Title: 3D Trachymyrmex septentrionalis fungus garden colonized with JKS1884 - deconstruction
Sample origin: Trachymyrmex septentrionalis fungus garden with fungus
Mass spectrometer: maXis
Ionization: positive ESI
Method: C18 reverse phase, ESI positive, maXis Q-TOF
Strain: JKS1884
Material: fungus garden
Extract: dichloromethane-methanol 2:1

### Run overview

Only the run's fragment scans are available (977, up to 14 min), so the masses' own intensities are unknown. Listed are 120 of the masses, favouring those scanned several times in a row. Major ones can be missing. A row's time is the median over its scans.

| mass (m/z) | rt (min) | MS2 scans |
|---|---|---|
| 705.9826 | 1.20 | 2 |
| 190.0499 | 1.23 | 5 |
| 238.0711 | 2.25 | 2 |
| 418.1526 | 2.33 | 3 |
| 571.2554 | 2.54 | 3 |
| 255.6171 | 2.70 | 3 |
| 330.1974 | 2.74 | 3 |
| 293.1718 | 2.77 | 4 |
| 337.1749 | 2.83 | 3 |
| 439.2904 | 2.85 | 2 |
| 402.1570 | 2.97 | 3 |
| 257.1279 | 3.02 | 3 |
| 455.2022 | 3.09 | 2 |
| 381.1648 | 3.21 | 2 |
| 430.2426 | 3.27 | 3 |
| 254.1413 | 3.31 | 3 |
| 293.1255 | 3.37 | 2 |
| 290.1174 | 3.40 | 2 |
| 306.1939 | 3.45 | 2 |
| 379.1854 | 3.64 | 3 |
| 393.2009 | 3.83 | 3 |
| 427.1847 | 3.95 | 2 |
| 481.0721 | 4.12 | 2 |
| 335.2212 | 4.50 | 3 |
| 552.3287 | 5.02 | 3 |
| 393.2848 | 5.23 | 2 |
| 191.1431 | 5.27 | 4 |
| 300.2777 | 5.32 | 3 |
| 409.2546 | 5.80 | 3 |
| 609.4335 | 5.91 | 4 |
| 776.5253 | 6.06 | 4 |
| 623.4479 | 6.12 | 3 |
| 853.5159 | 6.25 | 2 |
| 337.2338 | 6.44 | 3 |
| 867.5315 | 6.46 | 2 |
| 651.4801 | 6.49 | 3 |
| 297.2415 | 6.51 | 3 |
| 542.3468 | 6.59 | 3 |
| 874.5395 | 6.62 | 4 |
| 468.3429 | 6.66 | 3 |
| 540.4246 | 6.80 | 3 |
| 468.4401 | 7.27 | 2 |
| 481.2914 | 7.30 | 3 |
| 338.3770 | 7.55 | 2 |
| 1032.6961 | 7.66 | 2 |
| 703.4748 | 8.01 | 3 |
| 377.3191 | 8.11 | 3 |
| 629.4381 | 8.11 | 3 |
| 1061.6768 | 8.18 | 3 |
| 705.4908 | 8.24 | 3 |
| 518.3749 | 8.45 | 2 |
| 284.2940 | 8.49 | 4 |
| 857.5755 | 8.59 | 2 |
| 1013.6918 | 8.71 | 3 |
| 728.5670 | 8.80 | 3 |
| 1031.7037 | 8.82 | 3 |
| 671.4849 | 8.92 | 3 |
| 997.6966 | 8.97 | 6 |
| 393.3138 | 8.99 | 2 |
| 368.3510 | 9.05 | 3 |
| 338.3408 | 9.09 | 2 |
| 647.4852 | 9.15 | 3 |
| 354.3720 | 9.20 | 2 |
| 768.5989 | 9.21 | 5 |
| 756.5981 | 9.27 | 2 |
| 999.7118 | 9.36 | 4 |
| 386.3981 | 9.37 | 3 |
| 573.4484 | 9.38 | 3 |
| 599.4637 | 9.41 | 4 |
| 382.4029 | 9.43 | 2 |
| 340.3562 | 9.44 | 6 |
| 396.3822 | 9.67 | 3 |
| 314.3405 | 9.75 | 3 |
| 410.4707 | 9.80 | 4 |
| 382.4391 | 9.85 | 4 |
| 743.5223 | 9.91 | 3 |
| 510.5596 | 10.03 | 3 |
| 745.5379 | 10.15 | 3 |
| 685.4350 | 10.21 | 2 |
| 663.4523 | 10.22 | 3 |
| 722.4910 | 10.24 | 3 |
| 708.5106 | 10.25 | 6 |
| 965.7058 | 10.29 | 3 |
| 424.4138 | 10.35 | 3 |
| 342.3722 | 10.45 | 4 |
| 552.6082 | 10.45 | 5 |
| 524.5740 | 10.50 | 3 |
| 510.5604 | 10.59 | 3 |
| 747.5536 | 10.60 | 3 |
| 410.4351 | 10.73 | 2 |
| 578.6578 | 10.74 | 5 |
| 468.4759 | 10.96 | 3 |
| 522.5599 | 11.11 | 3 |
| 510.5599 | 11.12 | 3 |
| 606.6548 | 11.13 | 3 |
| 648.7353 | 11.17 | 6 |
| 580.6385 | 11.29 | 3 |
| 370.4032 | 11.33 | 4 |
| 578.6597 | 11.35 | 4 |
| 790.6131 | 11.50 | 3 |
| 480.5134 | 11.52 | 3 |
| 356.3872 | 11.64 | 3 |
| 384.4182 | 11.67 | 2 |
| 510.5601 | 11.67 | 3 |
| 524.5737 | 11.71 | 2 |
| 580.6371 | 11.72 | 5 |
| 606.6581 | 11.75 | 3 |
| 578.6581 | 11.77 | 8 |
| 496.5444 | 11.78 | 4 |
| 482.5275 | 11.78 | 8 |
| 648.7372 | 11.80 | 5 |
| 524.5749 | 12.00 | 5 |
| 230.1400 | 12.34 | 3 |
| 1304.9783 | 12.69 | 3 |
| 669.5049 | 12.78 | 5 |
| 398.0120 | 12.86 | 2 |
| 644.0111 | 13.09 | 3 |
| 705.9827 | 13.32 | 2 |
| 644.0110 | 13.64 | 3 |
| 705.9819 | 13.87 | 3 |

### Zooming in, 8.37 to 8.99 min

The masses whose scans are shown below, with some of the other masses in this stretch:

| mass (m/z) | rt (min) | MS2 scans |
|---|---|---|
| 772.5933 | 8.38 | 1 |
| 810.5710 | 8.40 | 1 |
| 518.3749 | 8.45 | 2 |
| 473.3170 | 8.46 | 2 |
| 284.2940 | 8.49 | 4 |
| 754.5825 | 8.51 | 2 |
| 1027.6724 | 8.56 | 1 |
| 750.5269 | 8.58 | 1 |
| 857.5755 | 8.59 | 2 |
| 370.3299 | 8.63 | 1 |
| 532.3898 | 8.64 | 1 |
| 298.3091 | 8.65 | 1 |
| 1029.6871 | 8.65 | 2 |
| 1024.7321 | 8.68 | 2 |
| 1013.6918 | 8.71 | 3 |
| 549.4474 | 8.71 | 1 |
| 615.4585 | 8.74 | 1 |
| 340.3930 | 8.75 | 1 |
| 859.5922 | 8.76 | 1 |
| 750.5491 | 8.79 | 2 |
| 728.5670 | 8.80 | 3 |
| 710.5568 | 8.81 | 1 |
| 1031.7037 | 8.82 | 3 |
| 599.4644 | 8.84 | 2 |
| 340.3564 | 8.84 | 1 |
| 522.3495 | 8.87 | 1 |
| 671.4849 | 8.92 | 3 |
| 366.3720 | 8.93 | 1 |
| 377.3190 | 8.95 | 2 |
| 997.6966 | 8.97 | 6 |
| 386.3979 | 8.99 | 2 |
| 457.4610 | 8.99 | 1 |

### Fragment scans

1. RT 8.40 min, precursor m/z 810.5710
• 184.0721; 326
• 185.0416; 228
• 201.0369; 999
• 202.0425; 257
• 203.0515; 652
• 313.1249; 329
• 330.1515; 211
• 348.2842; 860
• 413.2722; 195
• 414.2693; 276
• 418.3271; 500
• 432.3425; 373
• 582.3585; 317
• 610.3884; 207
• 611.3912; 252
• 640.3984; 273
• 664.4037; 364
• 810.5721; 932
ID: Unknown.

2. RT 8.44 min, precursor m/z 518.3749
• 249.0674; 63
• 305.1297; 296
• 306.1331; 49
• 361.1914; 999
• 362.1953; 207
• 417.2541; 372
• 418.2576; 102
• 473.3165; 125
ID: Formula candidates: C31H53NO3P+, score 0.15.

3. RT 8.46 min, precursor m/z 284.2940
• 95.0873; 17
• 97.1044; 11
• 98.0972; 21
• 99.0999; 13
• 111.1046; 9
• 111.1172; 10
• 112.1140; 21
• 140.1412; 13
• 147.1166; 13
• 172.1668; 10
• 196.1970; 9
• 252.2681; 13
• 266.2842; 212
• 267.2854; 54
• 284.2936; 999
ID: Ion C18H38NO+, likely [M+H]+ of C18H37NO; structure open. (p = 0.95).
Candidates for C18H37NO [M+H]+, with the chance of each:
- N-octadecylidenehydroxylamine, CCCCCCCCCCCCCCCCCC=NO, p=0.32
- N-octadecan-2-ylidenehydroxylamine, CCCCCCCCCCCCCCCCC(C)=NO, p=0.13
- none of these, p=0.55
Fragment ions:
- 284.2936 C18H38NO+ precursor
- 266.2842 C18H36N+ loss of H2O
- 252.2681 C17H34N+ loss of CH4O
- 111.1172 C8H15+
- 98.0972 C6H12N+

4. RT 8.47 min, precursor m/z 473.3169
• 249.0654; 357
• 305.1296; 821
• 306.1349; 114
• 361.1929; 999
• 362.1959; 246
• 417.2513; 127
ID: Ion C29H46O3P+, likely [M+H]+ of C29H45O3P; structure open. (p = 0.93).
Candidates for C29H45O3P [M+H]+, with the chance of each:
- CC(C)(C)c1ccc(OP(C)(=O)Oc2ccc(C(C)(C)C)cc2C(C)(C)C)c(C(C)(C)C)c1, p=0.25
- bis(2,4-ditert-butylphenyl) methyl phosphite, COP(Oc1ccc(C(C)(C)C)cc1C(C)(C)C)Oc1ccc(C(C)(C)C)cc1C(C)(C)C, p=0.14
- Cc1cc(C(C)(C)C)c(OP(O)Oc2ccc(C(C)(C)C)cc2C(C)(C)C)c(C(C)(C)C)c1, p=0.11
- none of these, p=0.50
Fragment ions:
- 361.1929 C21H30O3P+
- 305.1296 C17H22O3P+

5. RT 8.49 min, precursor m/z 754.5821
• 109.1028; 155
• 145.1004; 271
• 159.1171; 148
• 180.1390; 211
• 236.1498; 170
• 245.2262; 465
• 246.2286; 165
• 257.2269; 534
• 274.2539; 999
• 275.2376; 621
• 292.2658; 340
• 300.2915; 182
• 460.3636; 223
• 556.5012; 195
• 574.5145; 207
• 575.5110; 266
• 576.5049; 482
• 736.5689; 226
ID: Ion C43H80NO9+, likely [M+H]+ of C43H79NO9; structure open. (p = 0.77).
Fragment ions:
- 556.5012 C41H64+•
- 460.3636 C25H50NO6+
- 300.2915 C18H38NO2+
- 275.2376 C19H31O+
- 274.2539 C19H32N+
- 257.2269 C19H29+
- 245.2262 C18H29+
- 236.1498 C10H22NO5+
- 180.1390 C11H18NO+
- 159.1171 C12H15+

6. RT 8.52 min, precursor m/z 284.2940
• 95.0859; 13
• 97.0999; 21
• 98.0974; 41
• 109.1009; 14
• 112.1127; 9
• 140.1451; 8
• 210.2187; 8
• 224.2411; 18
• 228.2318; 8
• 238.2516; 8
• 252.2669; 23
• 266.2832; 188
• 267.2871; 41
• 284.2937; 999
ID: Ion C18H38NO+, likely [M+H]+ of C18H37NO; structure open. (p = 0.97).
Candidates for C18H37NO [M+H]+, with the chance of each:
- N-octadecylidenehydroxylamine, CCCCCCCCCCCCCCCCCC=NO, p=0.32
- N-octadecan-2-ylidenehydroxylamine, CCCCCCCCCCCCCCCCC(C)=NO, p=0.13
- none of these, p=0.55
Fragment ions:
- 284.2937 C18H38NO+ precursor
- 266.2832 C18H36N+ loss of H2O
- 228.2318 C14H30NO+ loss of C4H8
- 112.1127 C7H14N+
- 109.1009 C8H13+
- 98.0974 C6H12N+
- 95.0859 C7H11+

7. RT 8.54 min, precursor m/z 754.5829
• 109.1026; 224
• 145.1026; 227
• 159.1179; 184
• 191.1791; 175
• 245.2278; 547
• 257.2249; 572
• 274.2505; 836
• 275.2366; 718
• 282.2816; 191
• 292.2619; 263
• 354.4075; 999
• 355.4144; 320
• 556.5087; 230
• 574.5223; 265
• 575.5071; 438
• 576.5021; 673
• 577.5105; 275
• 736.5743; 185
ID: Ion formula probably C43H80NO9+. (p = 0.78).
Fragment ions:
- 736.5743 C43H78NO8+ loss of H2O
- 577.5105 C36H67NO4+•
- 576.5021 C36H66NO4+
- 574.5223 C37H68NO3+
- 556.5087 C37H66NO2+
- 275.2366 C19H31O+
- 245.2278 C18H29+
- 191.1791 C14H23+
- 159.1179 C12H15+

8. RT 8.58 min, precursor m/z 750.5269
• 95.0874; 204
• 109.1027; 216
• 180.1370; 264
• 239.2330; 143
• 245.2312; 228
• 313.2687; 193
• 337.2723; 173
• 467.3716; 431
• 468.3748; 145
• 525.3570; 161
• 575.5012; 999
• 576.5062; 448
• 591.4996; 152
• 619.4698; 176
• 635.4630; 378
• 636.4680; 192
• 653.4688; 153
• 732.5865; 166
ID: Ion formula probably C39H77NO10P+. (p = 0.76). Likely class: Glycerophospholipids.
Fragment ions:
- 635.4630 C34H68O8P+
- 619.4698 C34H68O7P+
- 591.4996 C37H67O5+
- 575.5012 C37H67O4+
- 525.3570 C26H54O8P+
- 467.3716 C28H51O5+
- 337.2723 C21H37O3+

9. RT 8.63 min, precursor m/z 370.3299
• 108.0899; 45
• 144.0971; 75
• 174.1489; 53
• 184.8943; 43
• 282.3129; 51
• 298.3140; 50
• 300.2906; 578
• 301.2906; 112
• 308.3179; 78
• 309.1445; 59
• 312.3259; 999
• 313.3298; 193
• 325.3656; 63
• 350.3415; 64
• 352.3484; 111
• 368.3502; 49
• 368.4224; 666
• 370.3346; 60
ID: Ion formula probably C22H44NO3+. (p = 0.61).
Fragment ions:
- 370.3346 C22H44NO3+ precursor
- 312.3259 C20H42NO+ loss of C2H2O2
- 300.2906 C18H38NO2+ loss of C4H6O
- 174.1489 C9H20NO2+

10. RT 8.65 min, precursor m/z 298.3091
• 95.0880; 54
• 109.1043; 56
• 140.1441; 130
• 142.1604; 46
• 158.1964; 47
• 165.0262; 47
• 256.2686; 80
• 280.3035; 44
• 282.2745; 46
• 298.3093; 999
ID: The ion is C19H40NO+.

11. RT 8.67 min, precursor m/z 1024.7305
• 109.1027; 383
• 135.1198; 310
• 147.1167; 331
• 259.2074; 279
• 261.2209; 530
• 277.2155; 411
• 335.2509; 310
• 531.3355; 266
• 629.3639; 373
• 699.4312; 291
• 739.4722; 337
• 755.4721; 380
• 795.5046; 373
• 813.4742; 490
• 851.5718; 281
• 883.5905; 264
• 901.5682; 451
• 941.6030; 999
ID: By mass alone: 147.1167 C11H15+.

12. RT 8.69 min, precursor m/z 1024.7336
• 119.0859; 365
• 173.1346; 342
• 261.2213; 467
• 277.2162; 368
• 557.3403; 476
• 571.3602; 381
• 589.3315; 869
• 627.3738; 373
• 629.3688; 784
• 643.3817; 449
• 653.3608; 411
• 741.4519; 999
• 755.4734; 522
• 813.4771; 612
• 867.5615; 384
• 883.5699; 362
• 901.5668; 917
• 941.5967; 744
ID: By mass alone: 119.0859 C9H11+.

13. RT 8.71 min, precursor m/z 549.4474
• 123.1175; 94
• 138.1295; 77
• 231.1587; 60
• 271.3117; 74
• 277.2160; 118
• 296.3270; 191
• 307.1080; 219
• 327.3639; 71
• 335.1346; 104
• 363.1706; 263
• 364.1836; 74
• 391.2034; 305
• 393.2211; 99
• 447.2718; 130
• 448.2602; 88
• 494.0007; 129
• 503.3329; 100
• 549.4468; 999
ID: The ion is C32H62NaO5+. Another ion of the same compound would help confirm this. Much of the strong signal is not assigned to this ion.

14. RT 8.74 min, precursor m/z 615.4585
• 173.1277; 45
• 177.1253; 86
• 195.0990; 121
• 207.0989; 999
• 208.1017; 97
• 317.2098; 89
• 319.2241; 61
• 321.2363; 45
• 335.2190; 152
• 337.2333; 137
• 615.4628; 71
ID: Ion formula probably C36H64NaO6+. This spectrum alone may not be enough to confirm it. (p = 0.53).
Fragment ions:
- 615.4628 C36H64NaO6+ precursor
- 335.2190 C18H32NaO4+
- 319.2241 C18H32NaO3+
- 207.0989 C10H16NaO3+
- 195.0990 C9H16NaO3+
- 177.1253 C10H18NaO+

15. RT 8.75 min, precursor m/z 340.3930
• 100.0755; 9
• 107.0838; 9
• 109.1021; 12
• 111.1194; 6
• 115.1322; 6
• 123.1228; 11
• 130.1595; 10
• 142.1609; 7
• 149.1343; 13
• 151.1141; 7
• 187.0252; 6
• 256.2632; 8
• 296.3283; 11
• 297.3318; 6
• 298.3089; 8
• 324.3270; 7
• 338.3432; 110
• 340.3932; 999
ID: By mass alone: 130.1595 C8H20N+, 109.1021 C8H13+.

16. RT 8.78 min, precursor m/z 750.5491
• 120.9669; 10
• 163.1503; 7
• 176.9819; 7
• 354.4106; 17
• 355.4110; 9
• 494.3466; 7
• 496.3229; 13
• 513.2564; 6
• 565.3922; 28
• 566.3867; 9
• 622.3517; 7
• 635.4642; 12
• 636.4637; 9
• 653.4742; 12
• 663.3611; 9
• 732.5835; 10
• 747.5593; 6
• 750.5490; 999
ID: The ion is C41H77NNaO9+. This scan alone may not settle the call.

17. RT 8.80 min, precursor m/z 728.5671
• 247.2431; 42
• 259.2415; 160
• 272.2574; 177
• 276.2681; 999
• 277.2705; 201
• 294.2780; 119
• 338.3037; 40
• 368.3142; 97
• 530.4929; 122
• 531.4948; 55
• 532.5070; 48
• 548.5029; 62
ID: Lipid HexCer 35:2;O3 (C41H77NO9, [M+H]+); chains and positions are not fixed. (p = 0.96).
Fragment ions:
- 548.5029 C35H66NO3+
- 532.5070 C35H66NO2+
- 530.4929 C35H64NO2+
- 294.2780 C19H36NO+
- 276.2681 C19H34N+
- 272.2574 C16H34NO2+
- 259.2415 C19H31+
- 247.2431 C18H31+

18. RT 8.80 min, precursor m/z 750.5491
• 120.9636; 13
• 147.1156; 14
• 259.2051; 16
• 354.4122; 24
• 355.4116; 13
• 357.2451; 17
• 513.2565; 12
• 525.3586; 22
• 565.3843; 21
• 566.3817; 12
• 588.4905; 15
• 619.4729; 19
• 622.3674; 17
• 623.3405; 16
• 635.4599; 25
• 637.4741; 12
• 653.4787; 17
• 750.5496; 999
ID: Elutes with scan 17, and the two masses fit one molecule, C41H77NO9, as [M+H]+ there and [M+Na]+ here. That would make the ion C41H77NNaO9+.

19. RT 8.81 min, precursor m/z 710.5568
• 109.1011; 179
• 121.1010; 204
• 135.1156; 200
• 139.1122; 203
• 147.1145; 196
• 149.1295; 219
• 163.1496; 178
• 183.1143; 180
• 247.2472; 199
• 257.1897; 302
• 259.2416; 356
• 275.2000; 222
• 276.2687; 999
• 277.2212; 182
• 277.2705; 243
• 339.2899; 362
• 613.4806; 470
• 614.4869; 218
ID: Ion formula probably C41H76NO8+. (p = 0.68).
Fragment ions:
- 613.4806 C39H65O5+
- 339.2899 C21H39O3+
- 276.2687 C19H34N+
- 275.2000 C18H27O2+
- 259.2416 C19H31+
- 257.1897 C18H25O+
- 139.1122 C9H15O+
- 121.1010 C9H13+
- 109.1011 C8H13+

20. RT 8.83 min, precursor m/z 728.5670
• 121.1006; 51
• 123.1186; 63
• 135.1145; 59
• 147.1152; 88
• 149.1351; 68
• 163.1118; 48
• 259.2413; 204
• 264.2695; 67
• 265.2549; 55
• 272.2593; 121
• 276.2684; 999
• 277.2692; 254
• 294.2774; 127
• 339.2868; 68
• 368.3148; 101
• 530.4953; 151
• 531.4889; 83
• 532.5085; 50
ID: Likely the lipid HexCer 35:2;O3 (C41H77NO9, [M+H]+). (p = 0.89).
Fragment ions:
- 532.5085 C35H66NO2+
- 530.4953 C35H64NO2+
- 368.3148 C22H42NO3+
- 276.2684 C19H34N+
- 272.2593 C16H34NO2+
- 264.2695 C18H34N+
- 259.2413 C19H31+
- 163.1118 C11H15O+
- 121.1006 C9H13+

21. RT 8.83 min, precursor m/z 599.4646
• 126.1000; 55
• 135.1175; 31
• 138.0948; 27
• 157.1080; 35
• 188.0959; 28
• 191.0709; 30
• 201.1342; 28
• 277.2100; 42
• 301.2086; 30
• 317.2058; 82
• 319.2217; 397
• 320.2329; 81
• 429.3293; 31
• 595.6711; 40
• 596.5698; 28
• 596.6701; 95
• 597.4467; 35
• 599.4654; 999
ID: Ion formula probably C36H64NaO5+. This scan alone may not settle the call.

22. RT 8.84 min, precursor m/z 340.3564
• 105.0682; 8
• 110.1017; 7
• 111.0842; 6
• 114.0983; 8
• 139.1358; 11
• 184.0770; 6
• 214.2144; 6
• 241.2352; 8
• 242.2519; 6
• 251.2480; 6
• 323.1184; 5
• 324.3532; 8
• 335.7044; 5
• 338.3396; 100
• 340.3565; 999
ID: Ion formula probably C22H46NO+. This scan alone may not settle the call.

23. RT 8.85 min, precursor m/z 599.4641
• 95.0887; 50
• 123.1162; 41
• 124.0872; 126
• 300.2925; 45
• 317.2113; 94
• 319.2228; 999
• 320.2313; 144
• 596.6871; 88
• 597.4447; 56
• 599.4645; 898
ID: Ion formula probably C36H64NaO5+. This scan alone may not settle the call.

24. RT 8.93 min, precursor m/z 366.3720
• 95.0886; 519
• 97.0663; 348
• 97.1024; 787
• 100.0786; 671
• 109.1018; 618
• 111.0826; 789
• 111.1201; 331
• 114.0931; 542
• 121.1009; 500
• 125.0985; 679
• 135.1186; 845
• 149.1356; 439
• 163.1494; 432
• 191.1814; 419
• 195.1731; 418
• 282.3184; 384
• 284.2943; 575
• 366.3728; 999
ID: Ion formula probably C24H48NO+. This scan alone may not settle the call. Much of the strong signal is not assigned to this ion.

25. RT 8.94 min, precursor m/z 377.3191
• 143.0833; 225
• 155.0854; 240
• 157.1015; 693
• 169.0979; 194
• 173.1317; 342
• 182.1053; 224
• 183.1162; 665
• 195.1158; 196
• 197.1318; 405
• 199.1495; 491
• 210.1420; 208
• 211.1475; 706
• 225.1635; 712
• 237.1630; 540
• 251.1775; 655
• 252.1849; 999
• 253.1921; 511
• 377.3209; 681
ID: Ion formula probably C28H41+. (p = 0.65).
Fragment ions:
- 377.3209 C28H41+ precursor
- 237.1630 C18H21+
- 225.1635 C17H21+
- 211.1475 C16H19+
- 199.1495 C15H19+
- 197.1318 C15H17+
- 183.1162 C14H15+
- 173.1317 C13H17+
- 157.1015 C12H13+
- 155.0854 C12H11+

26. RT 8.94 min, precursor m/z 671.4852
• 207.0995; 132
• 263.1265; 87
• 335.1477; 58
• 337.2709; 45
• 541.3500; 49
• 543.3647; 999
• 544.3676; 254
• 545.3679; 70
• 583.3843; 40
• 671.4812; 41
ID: No annotation.

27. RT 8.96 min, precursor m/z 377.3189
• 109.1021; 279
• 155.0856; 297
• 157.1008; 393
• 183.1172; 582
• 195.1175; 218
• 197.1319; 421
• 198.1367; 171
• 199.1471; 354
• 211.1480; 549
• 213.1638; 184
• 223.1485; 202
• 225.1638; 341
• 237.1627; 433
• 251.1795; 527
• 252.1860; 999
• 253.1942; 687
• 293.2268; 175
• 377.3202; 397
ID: Ion formula probably C28H41+. (p = 0.73).
Candidates, with the chance of each:
- CC(C)C(C)C=CC(C)C1CC=C2C3=C(CCC21C)C1(C)CCC(O)CC1=CC3 as [M+H-H2O]+, p=0.08
- CC(C)C(C)C=CC(C)C1CCC2C3=CC=C4C=CCCC4(C)C3=CCC21C as [M+H]+, p=0.07
- none of these, p=0.85
Fragment ions:
- 377.3202 C28H41+ precursor
- 293.2268 C22H29+ loss of C6H12
- 253.1942 C19H25+
- 251.1795 C19H23+
- 225.1638 C17H21+
- 223.1485 C17H19+
- 213.1638 C16H21+
- 211.1480 C16H19+
- 197.1319 C15H17+
- 195.1175 C15H15+
- 183.1172 C14H15+
- 157.1008 C12H13+
- 155.0856 C12H11+
- 109.1021 C8H13+

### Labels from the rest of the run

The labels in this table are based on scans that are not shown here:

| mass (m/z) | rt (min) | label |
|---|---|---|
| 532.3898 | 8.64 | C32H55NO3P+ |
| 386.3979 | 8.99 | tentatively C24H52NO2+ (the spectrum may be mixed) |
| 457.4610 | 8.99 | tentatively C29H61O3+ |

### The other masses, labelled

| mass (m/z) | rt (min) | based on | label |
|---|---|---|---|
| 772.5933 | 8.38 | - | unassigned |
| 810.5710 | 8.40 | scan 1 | unassigned |
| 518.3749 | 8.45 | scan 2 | unassigned |
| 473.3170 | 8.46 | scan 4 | probably C29H45O3P [M+H]+ |
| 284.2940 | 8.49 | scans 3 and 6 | probably C18H37NO [M+H]+ |
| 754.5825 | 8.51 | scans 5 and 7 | probably C43H79NO9 [M+H]+ |
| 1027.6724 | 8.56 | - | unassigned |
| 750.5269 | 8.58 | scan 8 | tentatively C39H77NO10P+ |
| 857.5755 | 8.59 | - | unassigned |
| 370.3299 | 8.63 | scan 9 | tentatively C22H44NO3+ |
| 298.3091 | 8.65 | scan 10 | probably C19H40NO+ |
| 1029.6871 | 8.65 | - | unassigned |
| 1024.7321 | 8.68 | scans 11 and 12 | unassigned |
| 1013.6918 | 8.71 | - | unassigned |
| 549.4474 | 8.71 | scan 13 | probably C32H62NaO5+ (the spectrum may be mixed) |
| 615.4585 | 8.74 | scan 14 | tentatively C36H64NaO6+ |
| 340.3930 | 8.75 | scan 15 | unassigned |
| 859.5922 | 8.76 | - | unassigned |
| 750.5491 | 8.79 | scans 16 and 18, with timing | probably [M+Na]+ of the molecule that gives 728.5670 (HexCer 35:2;O3) |
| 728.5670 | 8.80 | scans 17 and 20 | HexCer 35:2;O3, C41H77NO9 [M+H]+ |
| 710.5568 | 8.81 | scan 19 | tentatively C41H76NO8+ |
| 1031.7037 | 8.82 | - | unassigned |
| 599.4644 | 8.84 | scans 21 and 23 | tentatively C36H64NaO5+ |
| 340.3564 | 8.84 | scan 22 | tentatively C22H46NO+ |
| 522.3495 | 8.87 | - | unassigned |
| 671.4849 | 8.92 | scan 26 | unassigned |
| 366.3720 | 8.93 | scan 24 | tentatively C24H48NO+ (the spectrum may be mixed) |
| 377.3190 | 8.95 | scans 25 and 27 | tentatively C28H41+ |
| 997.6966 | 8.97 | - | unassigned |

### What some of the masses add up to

- At 8.80 min, 2 masses probably come from one molecule, HexCer 35:2;O3 (C41H77NO9): 728.5670 [M+H]+ and 750.5491 [M+Na]+.